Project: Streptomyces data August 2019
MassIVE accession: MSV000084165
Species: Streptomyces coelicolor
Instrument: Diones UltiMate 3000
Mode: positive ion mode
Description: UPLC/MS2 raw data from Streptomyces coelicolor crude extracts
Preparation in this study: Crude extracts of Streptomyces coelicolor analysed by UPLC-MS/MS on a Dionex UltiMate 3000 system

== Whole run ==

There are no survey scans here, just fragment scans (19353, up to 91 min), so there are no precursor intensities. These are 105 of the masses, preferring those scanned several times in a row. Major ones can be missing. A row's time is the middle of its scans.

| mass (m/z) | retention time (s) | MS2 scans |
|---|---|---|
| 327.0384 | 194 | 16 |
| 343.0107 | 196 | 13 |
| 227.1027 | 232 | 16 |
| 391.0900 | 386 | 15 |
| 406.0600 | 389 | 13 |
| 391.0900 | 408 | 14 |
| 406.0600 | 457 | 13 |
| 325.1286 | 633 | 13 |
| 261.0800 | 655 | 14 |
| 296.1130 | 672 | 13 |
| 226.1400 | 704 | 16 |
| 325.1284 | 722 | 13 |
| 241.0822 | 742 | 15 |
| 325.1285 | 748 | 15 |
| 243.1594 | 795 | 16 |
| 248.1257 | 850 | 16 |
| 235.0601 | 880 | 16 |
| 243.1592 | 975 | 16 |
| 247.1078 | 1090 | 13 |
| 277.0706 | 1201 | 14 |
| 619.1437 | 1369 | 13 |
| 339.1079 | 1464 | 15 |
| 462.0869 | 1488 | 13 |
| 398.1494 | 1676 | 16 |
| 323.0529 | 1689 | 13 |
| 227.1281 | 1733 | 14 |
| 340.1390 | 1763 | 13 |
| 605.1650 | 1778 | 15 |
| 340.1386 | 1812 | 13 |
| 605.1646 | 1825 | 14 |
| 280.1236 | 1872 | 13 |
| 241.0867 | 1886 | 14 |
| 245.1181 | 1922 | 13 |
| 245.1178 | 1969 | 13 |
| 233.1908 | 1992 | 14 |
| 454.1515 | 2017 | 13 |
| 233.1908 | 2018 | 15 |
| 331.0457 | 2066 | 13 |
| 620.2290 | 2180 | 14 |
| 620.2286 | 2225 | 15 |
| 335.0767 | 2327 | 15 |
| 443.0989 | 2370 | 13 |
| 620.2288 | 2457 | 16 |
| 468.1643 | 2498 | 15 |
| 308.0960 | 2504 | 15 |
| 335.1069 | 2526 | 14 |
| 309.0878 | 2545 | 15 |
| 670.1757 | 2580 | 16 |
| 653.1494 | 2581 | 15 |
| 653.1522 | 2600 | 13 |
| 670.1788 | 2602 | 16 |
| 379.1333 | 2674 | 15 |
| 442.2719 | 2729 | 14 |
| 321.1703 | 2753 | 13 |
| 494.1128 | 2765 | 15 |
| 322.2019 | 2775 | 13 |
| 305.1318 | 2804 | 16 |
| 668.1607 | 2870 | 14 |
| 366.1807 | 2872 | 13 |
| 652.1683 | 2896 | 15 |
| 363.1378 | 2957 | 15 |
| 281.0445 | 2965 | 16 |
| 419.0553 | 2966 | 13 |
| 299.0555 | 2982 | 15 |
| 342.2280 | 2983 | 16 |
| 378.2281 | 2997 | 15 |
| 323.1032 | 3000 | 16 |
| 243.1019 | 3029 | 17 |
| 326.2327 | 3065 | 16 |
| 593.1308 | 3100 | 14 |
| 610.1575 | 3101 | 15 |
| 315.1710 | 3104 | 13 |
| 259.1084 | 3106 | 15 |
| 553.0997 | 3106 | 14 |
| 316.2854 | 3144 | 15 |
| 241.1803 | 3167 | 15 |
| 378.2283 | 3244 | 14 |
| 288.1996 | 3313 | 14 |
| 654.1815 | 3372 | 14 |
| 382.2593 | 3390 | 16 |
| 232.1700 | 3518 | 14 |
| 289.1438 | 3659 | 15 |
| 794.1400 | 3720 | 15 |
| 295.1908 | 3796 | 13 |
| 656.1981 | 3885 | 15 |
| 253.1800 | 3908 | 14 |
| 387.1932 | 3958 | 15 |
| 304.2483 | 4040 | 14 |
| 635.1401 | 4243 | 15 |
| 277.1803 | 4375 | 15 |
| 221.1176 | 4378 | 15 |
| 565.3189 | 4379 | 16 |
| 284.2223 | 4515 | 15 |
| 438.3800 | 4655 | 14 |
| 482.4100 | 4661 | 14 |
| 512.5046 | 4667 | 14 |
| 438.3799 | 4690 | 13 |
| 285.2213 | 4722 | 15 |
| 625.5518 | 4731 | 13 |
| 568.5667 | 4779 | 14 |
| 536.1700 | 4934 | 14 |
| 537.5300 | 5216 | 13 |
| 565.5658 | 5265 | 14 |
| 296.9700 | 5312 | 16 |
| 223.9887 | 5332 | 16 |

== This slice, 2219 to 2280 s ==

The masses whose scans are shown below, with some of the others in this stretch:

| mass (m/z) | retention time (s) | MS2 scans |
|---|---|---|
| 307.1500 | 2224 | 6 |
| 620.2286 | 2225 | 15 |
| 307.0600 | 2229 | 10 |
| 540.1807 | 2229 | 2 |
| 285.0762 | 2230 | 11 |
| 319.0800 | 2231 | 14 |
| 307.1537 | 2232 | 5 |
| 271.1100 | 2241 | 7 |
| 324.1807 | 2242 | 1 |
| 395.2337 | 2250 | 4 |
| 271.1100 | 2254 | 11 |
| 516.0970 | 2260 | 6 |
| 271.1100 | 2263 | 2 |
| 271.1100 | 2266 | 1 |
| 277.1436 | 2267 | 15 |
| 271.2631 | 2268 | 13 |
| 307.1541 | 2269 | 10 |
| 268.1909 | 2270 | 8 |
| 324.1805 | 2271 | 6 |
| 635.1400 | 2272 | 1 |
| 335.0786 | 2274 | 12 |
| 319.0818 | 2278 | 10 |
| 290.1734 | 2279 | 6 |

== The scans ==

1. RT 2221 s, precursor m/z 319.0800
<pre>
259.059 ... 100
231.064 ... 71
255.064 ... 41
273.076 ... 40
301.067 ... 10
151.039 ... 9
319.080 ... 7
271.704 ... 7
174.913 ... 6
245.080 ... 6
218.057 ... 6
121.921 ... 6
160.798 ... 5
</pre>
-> Likely formula C16H14O7 ([M+H]+, ion C16H15O7+).
Assigned peaks:
  m/z 151.039 C8H7O3+
  m/z 231.064 C13H11O4+ (C3H4O3 lost)
  m/z 245.080 C14H13O4+ (C2H2O3 lost)
  m/z 255.064 C15H11O4+ (CH2O2 + H2O lost)
  m/z 259.059 C14H11O5+ (C2H4O2 lost)
  m/z 273.076 C15H13O5+ (CH2O2 lost)
  m/z 319.080 precursor

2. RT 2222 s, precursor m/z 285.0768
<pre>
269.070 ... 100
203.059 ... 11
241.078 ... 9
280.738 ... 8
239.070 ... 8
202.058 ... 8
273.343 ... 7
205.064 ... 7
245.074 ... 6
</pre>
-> Best ion formula, uncertain: C16H13O5+. A better scan would help confirm this. Much of the strong signal is not assigned to this ion.

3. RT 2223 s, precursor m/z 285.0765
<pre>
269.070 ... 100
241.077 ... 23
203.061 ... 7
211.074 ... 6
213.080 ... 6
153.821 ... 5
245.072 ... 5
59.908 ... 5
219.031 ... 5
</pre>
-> The ion is C16H13O5+. A better scan would help confirm this. Much of the strong signal is not assigned to this ion.

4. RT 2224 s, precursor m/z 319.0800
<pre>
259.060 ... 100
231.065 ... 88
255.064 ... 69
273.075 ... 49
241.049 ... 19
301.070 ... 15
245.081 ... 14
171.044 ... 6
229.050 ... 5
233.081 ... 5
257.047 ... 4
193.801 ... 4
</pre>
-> Likely formula C16H14O7 ([M+H]+, ion C16H15O7+).
Assigned peaks:
  m/z 171.044 C11H7O2+
  m/z 229.050 C13H9O4+ (C3H6O3 lost)
  m/z 231.065 C13H11O4+ (C3H4O3 lost)
  m/z 233.081 C13H13O4+ (C3H2O3 lost)
  m/z 241.049 C14H9O4+ (C2H6O3 lost)
  m/z 245.081 C14H13O4+ (C2H2O3 lost)
  m/z 255.064 C15H11O4+ (CH2O2 + H2O lost)
  m/z 259.060 C14H11O5+ (C2H4O2 lost)
  m/z 273.075 C15H13O5+ (CH2O2 lost)
  m/z 301.070 C16H13O6+ (H2O lost)

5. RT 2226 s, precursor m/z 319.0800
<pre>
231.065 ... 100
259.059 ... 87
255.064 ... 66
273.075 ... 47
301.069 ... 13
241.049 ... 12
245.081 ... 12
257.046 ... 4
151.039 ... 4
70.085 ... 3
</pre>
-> Likely formula C16H14O7 ([M+H]+, ion C16H15O7+).
Assigned peaks:
  m/z 231.065 C13H11O4+ (C3H4O3 lost)
  m/z 241.049 C14H9O4+ (C2H6O3 lost)
  m/z 245.081 C14H13O4+ (C2H2O3 lost)
  m/z 255.064 C15H11O4+ (CH2O2 + H2O lost)
  m/z 259.059 C14H11O5+ (C2H4O2 lost)
  m/z 273.075 C15H13O5+ (CH2O2 lost)
  m/z 301.069 C16H13O6+ (H2O lost)

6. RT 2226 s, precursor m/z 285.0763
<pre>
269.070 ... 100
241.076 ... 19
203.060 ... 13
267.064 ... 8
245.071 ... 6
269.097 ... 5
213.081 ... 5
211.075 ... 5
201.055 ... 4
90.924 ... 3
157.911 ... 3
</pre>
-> Best ion formula, uncertain: C16H13O5+. A better scan would help confirm this. Much of the strong signal is not assigned to this ion.

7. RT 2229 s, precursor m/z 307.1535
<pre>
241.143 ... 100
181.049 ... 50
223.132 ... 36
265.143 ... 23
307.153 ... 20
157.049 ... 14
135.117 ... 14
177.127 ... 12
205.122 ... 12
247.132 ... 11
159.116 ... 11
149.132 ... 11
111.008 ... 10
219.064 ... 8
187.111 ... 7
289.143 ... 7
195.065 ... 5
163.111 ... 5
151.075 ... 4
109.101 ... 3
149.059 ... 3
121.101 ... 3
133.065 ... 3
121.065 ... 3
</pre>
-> Likely formula C17H22O5 ([M+H]+, ion C17H23O5+).
Assigned peaks:
  m/z 111.008 C5H3O3+
  m/z 135.117 C10H15+
  m/z 149.132 C11H17+
  m/z 151.075 C9H11O2+
  m/z 157.049 C7H9O4+
  m/z 159.116 C12H15+
  m/z 163.111 C11H15O+
  m/z 177.127 C12H17O+
  m/z 181.049 C9H9O4+
  m/z 187.111 C13H15O+
  m/z 195.065 C10H11O4+
  m/z 205.122 C13H17O2+
  m/z 219.064 C12H11O4+ (C5H12O lost)
  m/z 223.132 C13H19O3+ (C4H4O2 lost)
  m/z 241.143 C13H21O4+ (C4H2O lost)
  m/z 247.132 C15H19O3+ (C2H4O2 lost)
  m/z 265.143 C15H21O4+ (C2H2O lost)
  m/z 289.143 C17H21O4+ (H2O lost)
  m/z 307.153 precursor

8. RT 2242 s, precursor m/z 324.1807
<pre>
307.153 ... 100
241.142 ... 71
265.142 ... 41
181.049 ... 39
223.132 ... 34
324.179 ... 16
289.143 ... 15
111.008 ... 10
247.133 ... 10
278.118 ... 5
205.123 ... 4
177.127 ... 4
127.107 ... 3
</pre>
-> Likely formula C17H22O5 ([M+NH4]+, ion C17H26NO5+).
Assigned peaks:
  m/z 111.008 C5H3O3+
  m/z 181.049 C9H9O4+
  m/z 223.132 C13H19O3+
  m/z 241.142 C13H21O4+ (C4H5NO lost)
  m/z 247.133 C15H19O3+ (C2H7NO2 lost)
  m/z 265.142 C15H21O4+ (C2H5NO lost)
  m/z 289.143 C17H21O4+ (H2O + NH3 lost)
  m/z 307.153 C17H23O5+ (NH3 lost)
  m/z 324.179 precursor

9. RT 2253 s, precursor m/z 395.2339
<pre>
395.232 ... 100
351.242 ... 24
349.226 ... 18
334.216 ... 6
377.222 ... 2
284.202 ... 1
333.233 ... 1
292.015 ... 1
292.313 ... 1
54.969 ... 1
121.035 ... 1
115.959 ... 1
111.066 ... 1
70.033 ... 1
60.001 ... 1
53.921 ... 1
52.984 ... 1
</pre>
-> The ion is C24H31N2O3+.
Assigned peaks:
  m/z 333.233 C23H29N2+ (CH2O3 lost)
  m/z 334.216 C23H28NO+ (CH3NO2 lost)
  m/z 349.226 C23H29N2O+ (CH2O2 lost)
  m/z 351.242 C23H31N2O+ (CO2 lost)
  m/z 377.222 C24H29N2O2+ (H2O lost)
  m/z 395.232 precursor

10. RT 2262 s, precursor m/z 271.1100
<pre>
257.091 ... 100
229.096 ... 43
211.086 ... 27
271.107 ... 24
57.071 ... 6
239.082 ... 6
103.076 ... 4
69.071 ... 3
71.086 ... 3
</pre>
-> Likely formula C15H14N2O3 ([M+H]+, ion C15H15N2O3+).
Assigned peaks:
  m/z 57.071 C4H9+
  m/z 211.086 C13H11N2O+ (C2H4O2 lost)
  m/z 229.096 C13H13N2O2+ (C2H2O lost)
  m/z 239.082 C14H11N2O2+ (CH4O lost)
  m/z 257.091 C14H13N2O3+ (CH2 lost)
  m/z 271.107 precursor
Structure candidates for C15H14N2O3 [M+H]+, most likely first:
  Sphecoline C, COC(=O)c1cc2c([nH]c3ccccc32)c(C(C)O)n1 14%
  COC(=O)c1cc2c([nH]c3ccccc32)c(CCO)n1 (in silico) 4%
  other 82%

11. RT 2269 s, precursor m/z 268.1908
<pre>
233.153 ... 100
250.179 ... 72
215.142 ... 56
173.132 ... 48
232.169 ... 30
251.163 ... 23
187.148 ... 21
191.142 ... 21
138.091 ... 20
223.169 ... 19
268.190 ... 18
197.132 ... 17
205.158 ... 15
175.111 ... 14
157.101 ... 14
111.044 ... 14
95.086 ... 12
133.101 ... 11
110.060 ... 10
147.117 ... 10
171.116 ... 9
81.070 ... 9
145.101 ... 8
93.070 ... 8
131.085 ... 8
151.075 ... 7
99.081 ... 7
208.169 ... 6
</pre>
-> Likely formula C15H25NO3 ([M+H]+, ion C15H26NO3+).
Assigned peaks:
  m/z 81.070 C6H9+
  m/z 93.070 C7H9+
  m/z 95.086 C7H11+
  m/z 99.081 C6H11O+
  m/z 110.060 C6H8NO+
  m/z 111.044 C6H7O2+
  m/z 131.085 C10H11+
  m/z 133.101 C10H13+
  m/z 138.091 C8H12NO+
  m/z 145.101 C11H13+
  m/z 147.117 C11H15+
  m/z 151.075 C9H11O2+
  m/z 157.101 C12H13+
  m/z 171.116 C13H15+
  m/z 173.132 C13H17+
  m/z 175.111 C12H15O+
  m/z 187.148 C14H19+
  m/z 191.142 C13H19O+ (C2H7NO2 lost)
  m/z 197.132 C15H17+
  m/z 205.158 C14H21O+ (CH5NO2 lost)
  m/z 208.169 C13H22NO+ (C2H4O2 lost)
  m/z 215.142 C15H19O+ (2 H2O + NH3 lost)
  m/z 223.169 C14H23O2+ (CH3NO lost)
  m/z 232.169 C15H22NO+ (2 H2O lost)
  m/z 233.153 C15H21O2+ (H2O + NH3 lost)
  m/z 250.179 C15H24NO2+ (H2O lost)
  m/z 251.163 C15H23O3+ (NH3 lost)
  m/z 268.190 precursor

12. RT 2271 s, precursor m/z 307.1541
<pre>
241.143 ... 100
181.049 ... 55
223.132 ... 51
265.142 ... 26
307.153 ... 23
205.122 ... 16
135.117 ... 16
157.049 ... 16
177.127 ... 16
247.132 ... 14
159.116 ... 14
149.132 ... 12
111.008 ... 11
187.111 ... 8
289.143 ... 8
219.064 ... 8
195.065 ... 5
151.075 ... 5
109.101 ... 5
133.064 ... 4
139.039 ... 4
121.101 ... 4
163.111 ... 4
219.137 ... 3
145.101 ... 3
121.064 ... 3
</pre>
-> The ion is C17H23O5+.
Assigned peaks:
  m/z 109.101 C8H13+
  m/z 111.008 C5H3O3+
  m/z 133.064 C9H9O+
  m/z 135.117 C10H15+
  m/z 139.039 C7H7O3+
  m/z 149.132 C11H17+
  m/z 151.075 C9H11O2+
  m/z 157.049 C7H9O4+
  m/z 159.116 C12H15+
  m/z 177.127 C12H17O+
  m/z 181.049 C9H9O4+
  m/z 187.111 C13H15O+
  m/z 195.065 C10H11O4+
  m/z 205.122 C13H17O2+
  m/z 219.064 C12H11O4+ (C5H12O lost)
  m/z 223.132 C13H19O3+ (C4H4O2 lost)
  m/z 241.143 C13H21O4+ (C4H2O lost)
  m/z 247.132 C15H19O3+ (C2H4O2 lost)
  m/z 265.142 C15H21O4+ (C2H2O lost)
  m/z 289.143 C17H21O4+ (H2O lost)
  m/z 307.153 precursor

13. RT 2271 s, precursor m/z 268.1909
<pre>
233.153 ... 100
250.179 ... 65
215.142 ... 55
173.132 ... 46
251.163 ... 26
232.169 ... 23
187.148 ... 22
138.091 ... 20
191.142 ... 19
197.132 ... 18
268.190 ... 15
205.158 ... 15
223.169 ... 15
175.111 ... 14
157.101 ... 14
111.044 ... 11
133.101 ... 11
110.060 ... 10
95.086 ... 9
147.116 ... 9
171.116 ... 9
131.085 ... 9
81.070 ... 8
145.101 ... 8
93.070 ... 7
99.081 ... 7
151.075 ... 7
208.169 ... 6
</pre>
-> Likely formula C15H25NO3 ([M+H]+, ion C15H26NO3+).
Assigned peaks:
  m/z 81.070 C6H9+
  m/z 93.070 C7H9+
  m/z 95.086 C7H11+
  m/z 99.081 C6H11O+
  m/z 110.060 C6H8NO+
  m/z 111.044 C6H7O2+
  m/z 131.085 C10H11+
  m/z 133.101 C10H13+
  m/z 138.091 C8H12NO+
  m/z 145.101 C11H13+
  m/z 147.116 C11H15+
  m/z 151.075 C9H11O2+
  m/z 157.101 C12H13+
  m/z 171.116 C13H15+
  m/z 173.132 C13H17+
  m/z 175.111 C12H15O+
  m/z 187.148 C14H19+
  m/z 191.142 C13H19O+ (C2H7NO2 lost)
  m/z 197.132 C15H17+
  m/z 205.158 C14H21O+ (CH5NO2 lost)
  m/z 208.169 C13H22NO+ (C2H4O2 lost)
  m/z 215.142 C15H19O+ (2 H2O + NH3 lost)
  m/z 223.169 C14H23O2+ (CH3NO lost)
  m/z 232.169 C15H22NO+ (2 H2O lost)
  m/z 233.153 C15H21O2+ (H2O + NH3 lost)
  m/z 250.179 C15H24NO2+ (H2O lost)
  m/z 251.163 C15H23O3+ (NH3 lost)
  m/z 268.190 precursor

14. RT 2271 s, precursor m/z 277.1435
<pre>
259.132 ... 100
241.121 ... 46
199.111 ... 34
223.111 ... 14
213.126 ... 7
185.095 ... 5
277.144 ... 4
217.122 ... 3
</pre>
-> Level 3: related to the [M+H]+ ion of Scalesin, C=C1C(=O)OC2C1CCC(=C)C1CCC(O)(CO)C12, with +C (+12.0000 Da). Formula C16H20O4, [M+H]+. The formula is firmer than the structure.
Assigned peaks:
  m/z 185.095 C13H13O+ (C3H8O3 lost)
  m/z 199.111 C14H15O+ (C2H6O3 lost)
  m/z 213.126 C15H17O+ (CH2O2 + H2O lost)
  m/z 217.122 C14H17O2+ (C2H4O2 lost)
  m/z 223.111 C16H15O+ (3 H2O lost)
  m/z 241.121 C16H17O2+ (2 H2O lost)
  m/z 259.132 C16H19O3+ (H2O lost)
  m/z 277.144 precursor

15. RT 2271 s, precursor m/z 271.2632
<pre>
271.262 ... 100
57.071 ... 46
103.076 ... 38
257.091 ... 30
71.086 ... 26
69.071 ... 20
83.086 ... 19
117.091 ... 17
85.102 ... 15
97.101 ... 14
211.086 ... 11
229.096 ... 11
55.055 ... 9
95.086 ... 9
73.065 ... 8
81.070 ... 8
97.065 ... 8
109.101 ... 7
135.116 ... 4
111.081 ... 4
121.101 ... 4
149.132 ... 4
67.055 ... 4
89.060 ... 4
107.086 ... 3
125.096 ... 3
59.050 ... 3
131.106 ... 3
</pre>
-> Likely formula C17H34O2 ([M+H]+, ion C17H35O2+). Likely class: Fatty Acyls.
Assigned peaks:
  m/z 55.055 C4H7+
  m/z 57.071 C4H9+
  m/z 59.050 C3H7O+
  m/z 67.055 C5H7+
  m/z 69.071 C5H9+
  m/z 71.086 C5H11+
  m/z 73.065 C4H9O+
  m/z 81.070 C6H9+
  m/z 83.086 C6H11+
  m/z 85.102 C6H13+
  m/z 95.086 C7H11+
  m/z 97.065 C6H9O+
  m/z 97.101 C7H13+
  m/z 103.076 C5H11O2+
  m/z 107.086 C8H11+
  m/z 109.101 C8H13+
  m/z 111.081 C7H11O+
  m/z 117.091 C6H13O2+
  m/z 121.101 C9H13+
  m/z 125.096 C8H13O+
  m/z 131.106 C7H15O2+
  m/z 135.116 C10H15+
  m/z 149.132 C11H17+
  m/z 271.262 precursor
Structure candidates for C17H34O2 [M+H]+, most likely first:
  Methyl hexadecanoate, CCCCCCCCCCCCCCCC(=O)OC 38%
  other 62%

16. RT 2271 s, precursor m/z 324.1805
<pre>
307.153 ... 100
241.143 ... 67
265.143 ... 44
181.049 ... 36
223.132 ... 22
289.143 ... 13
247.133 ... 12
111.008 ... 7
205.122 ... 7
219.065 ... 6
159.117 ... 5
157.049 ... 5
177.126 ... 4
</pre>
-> Likely formula C17H22O5 ([M+NH4]+, ion C17H26NO5+).
Assigned peaks:
  m/z 111.008 C5H3O3+
  m/z 157.049 C7H9O4+
  m/z 159.117 C12H15+
  m/z 177.126 C12H17O+
  m/z 181.049 C9H9O4+
  m/z 205.122 C13H17O2+
  m/z 223.132 C13H19O3+
  m/z 241.143 C13H21O4+ (C4H5NO lost)
  m/z 247.133 C15H19O3+ (C2H7NO2 lost)
  m/z 265.143 C15H21O4+ (C2H5NO lost)
  m/z 289.143 C17H21O4+ (H2O + NH3 lost)
  m/z 307.153 C17H23O5+ (NH3 lost)

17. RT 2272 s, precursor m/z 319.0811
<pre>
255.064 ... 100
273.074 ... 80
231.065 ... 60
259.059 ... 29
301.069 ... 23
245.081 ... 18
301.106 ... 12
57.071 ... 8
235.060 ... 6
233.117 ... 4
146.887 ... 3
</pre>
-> Likely formula C16H14O7 ([M+H]+, ion C16H15O7+).
Assigned peaks:
  m/z 57.071 C4H9+
  m/z 231.065 C13H11O4+ (C3H4O3 lost)
  m/z 235.060 C12H11O5+ (C4H4O2 lost)
  m/z 245.081 C14H13O4+ (C2H2O3 lost)
  m/z 255.064 C15H11O4+ (CH2O2 + H2O lost)
  m/z 259.059 C14H11O5+ (C2H4O2 lost)
  m/z 273.074 C15H13O5+ (CH2O2 lost)
  m/z 301.069 C16H13O6+ (H2O lost)

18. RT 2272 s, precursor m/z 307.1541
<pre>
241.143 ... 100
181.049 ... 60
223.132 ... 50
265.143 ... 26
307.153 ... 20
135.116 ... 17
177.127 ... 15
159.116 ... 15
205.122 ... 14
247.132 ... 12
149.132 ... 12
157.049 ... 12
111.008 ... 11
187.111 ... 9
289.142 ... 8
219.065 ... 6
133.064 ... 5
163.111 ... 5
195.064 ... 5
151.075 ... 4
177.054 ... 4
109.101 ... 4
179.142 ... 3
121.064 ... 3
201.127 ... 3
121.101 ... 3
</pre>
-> The ion is C17H23O5+.
Assigned peaks:
  m/z 111.008 C5H3O3+
  m/z 133.064 C9H9O+
  m/z 135.116 C10H15+
  m/z 149.132 C11H17+
  m/z 157.049 C7H9O4+
  m/z 159.116 C12H15+
  m/z 163.111 C11H15O+
  m/z 177.127 C12H17O+
  m/z 181.049 C9H9O4+
  m/z 187.111 C13H15O+
  m/z 195.064 C10H11O4+
  m/z 205.122 C13H17O2+
  m/z 219.065 C12H11O4+ (C5H12O lost)
  m/z 223.132 C13H19O3+ (C4H4O2 lost)
  m/z 241.143 C13H21O4+ (C4H2O lost)
  m/z 247.132 C15H19O3+ (C2H4O2 lost)
  m/z 265.143 C15H21O4+ (C2H2O lost)
  m/z 289.142 C17H21O4+ (H2O lost)
  m/z 307.153 precursor

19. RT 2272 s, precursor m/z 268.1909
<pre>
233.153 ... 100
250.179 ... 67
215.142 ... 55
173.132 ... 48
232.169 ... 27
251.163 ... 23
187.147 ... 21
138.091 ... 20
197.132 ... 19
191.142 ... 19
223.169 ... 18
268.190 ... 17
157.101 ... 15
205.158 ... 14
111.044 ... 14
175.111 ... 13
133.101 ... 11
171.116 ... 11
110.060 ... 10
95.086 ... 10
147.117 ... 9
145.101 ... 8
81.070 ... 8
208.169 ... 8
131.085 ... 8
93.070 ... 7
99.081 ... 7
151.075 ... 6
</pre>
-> Likely formula C15H25NO3 ([M+H]+, ion C15H26NO3+).
Assigned peaks:
  m/z 81.070 C6H9+
  m/z 93.070 C7H9+
  m/z 95.086 C7H11+
  m/z 99.081 C6H11O+
  m/z 110.060 C6H8NO+
  m/z 111.044 C6H7O2+
  m/z 131.085 C10H11+
  m/z 133.101 C10H13+
  m/z 138.091 C8H12NO+
  m/z 145.101 C11H13+
  m/z 147.117 C11H15+
  m/z 151.075 C9H11O2+
  m/z 157.101 C12H13+
  m/z 171.116 C13H15+
  m/z 173.132 C13H17+
  m/z 175.111 C12H15O+
  m/z 187.147 C14H19+
  m/z 191.142 C13H19O+ (C2H7NO2 lost)
  m/z 197.132 C15H17+
  m/z 205.158 C14H21O+ (CH5NO2 lost)
  m/z 208.169 C13H22NO+ (C2H4O2 lost)
  m/z 215.142 C15H19O+ (2 H2O + NH3 lost)
  m/z 223.169 C14H23O2+ (CH3NO lost)
  m/z 232.169 C15H22NO+ (2 H2O lost)
  m/z 233.153 C15H21O2+ (H2O + NH3 lost)
  m/z 250.179 C15H24NO2+ (H2O lost)
  m/z 251.163 C15H23O3+ (NH3 lost)
  m/z 268.190 precursor

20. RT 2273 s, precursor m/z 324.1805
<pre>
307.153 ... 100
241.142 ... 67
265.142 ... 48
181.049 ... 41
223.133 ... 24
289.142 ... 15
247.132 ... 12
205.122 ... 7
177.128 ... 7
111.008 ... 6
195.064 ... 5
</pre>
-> Likely formula C17H22O5 ([M+NH4]+, ion C17H26NO5+).
Assigned peaks:
  m/z 111.008 C5H3O3+
  m/z 177.128 C12H17O+
  m/z 181.049 C9H9O4+
  m/z 205.122 C13H17O2+
  m/z 223.133 C13H19O3+
  m/z 241.142 C13H21O4+ (C4H5NO lost)
  m/z 247.132 C15H19O3+ (C2H7NO2 lost)
  m/z 265.142 C15H21O4+ (C2H5NO lost)
  m/z 289.142 C17H21O4+ (H2O + NH3 lost)
  m/z 307.153 C17H23O5+ (NH3 lost)

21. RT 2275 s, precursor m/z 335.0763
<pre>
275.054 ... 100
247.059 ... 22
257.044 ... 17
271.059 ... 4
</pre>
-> Likely formula C16H14O8 ([M+H]+, ion C16H15O8+).
Assigned peaks:
  m/z 247.059 C13H11O5+ (C3H4O3 lost)
  m/z 257.044 C14H9O5+ (C2H6O3 lost)
  m/z 275.054 C14H11O6+ (C2H4O2 lost)

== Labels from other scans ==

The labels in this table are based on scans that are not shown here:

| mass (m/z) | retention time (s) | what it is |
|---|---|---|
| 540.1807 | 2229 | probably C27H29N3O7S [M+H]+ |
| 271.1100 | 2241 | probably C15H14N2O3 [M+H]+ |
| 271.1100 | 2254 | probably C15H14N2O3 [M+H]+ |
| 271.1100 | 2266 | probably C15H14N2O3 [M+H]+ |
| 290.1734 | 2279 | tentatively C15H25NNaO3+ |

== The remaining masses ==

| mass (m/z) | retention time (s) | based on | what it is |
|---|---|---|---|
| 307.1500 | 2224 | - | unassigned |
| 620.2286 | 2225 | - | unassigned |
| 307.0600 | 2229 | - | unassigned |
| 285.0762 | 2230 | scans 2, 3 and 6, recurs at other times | tentatively C16H13O5+ (the spectrum may be mixed) (perhaps background, or a peak's tail) |
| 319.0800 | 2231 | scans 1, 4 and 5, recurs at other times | probably C16H14O7 [M+H]+ (perhaps background, or a peak's tail) |
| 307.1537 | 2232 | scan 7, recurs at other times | probably C17H22O5 [M+H]+ (perhaps background, or a peak's tail) |
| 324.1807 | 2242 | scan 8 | probably C17H22O5 [M+NH4]+ |
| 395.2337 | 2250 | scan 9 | C24H31N2O3+ |
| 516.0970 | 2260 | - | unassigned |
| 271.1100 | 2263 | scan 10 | probably C15H14N2O3 [M+H]+ |
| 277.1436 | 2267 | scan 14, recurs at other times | probably C16H20O4 [M+H]+ (perhaps background, or a peak's tail) |
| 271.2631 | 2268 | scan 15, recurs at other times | probably C17H34O2 [M+H]+ (perhaps background, or a peak's tail) |
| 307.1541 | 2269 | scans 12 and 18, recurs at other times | C17H23O5+ (perhaps background, or a peak's tail) |
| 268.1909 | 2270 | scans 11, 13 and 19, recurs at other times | probably C15H25NO3 [M+H]+ (perhaps background, or a peak's tail) |
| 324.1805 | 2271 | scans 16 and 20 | probably C17H22O5 [M+NH4]+ |
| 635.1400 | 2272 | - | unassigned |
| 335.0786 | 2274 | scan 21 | probably C16H14O8 [M+H]+ |
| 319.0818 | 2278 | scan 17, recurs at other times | probably C16H14O7 [M+H]+ (perhaps background, or a peak's tail) |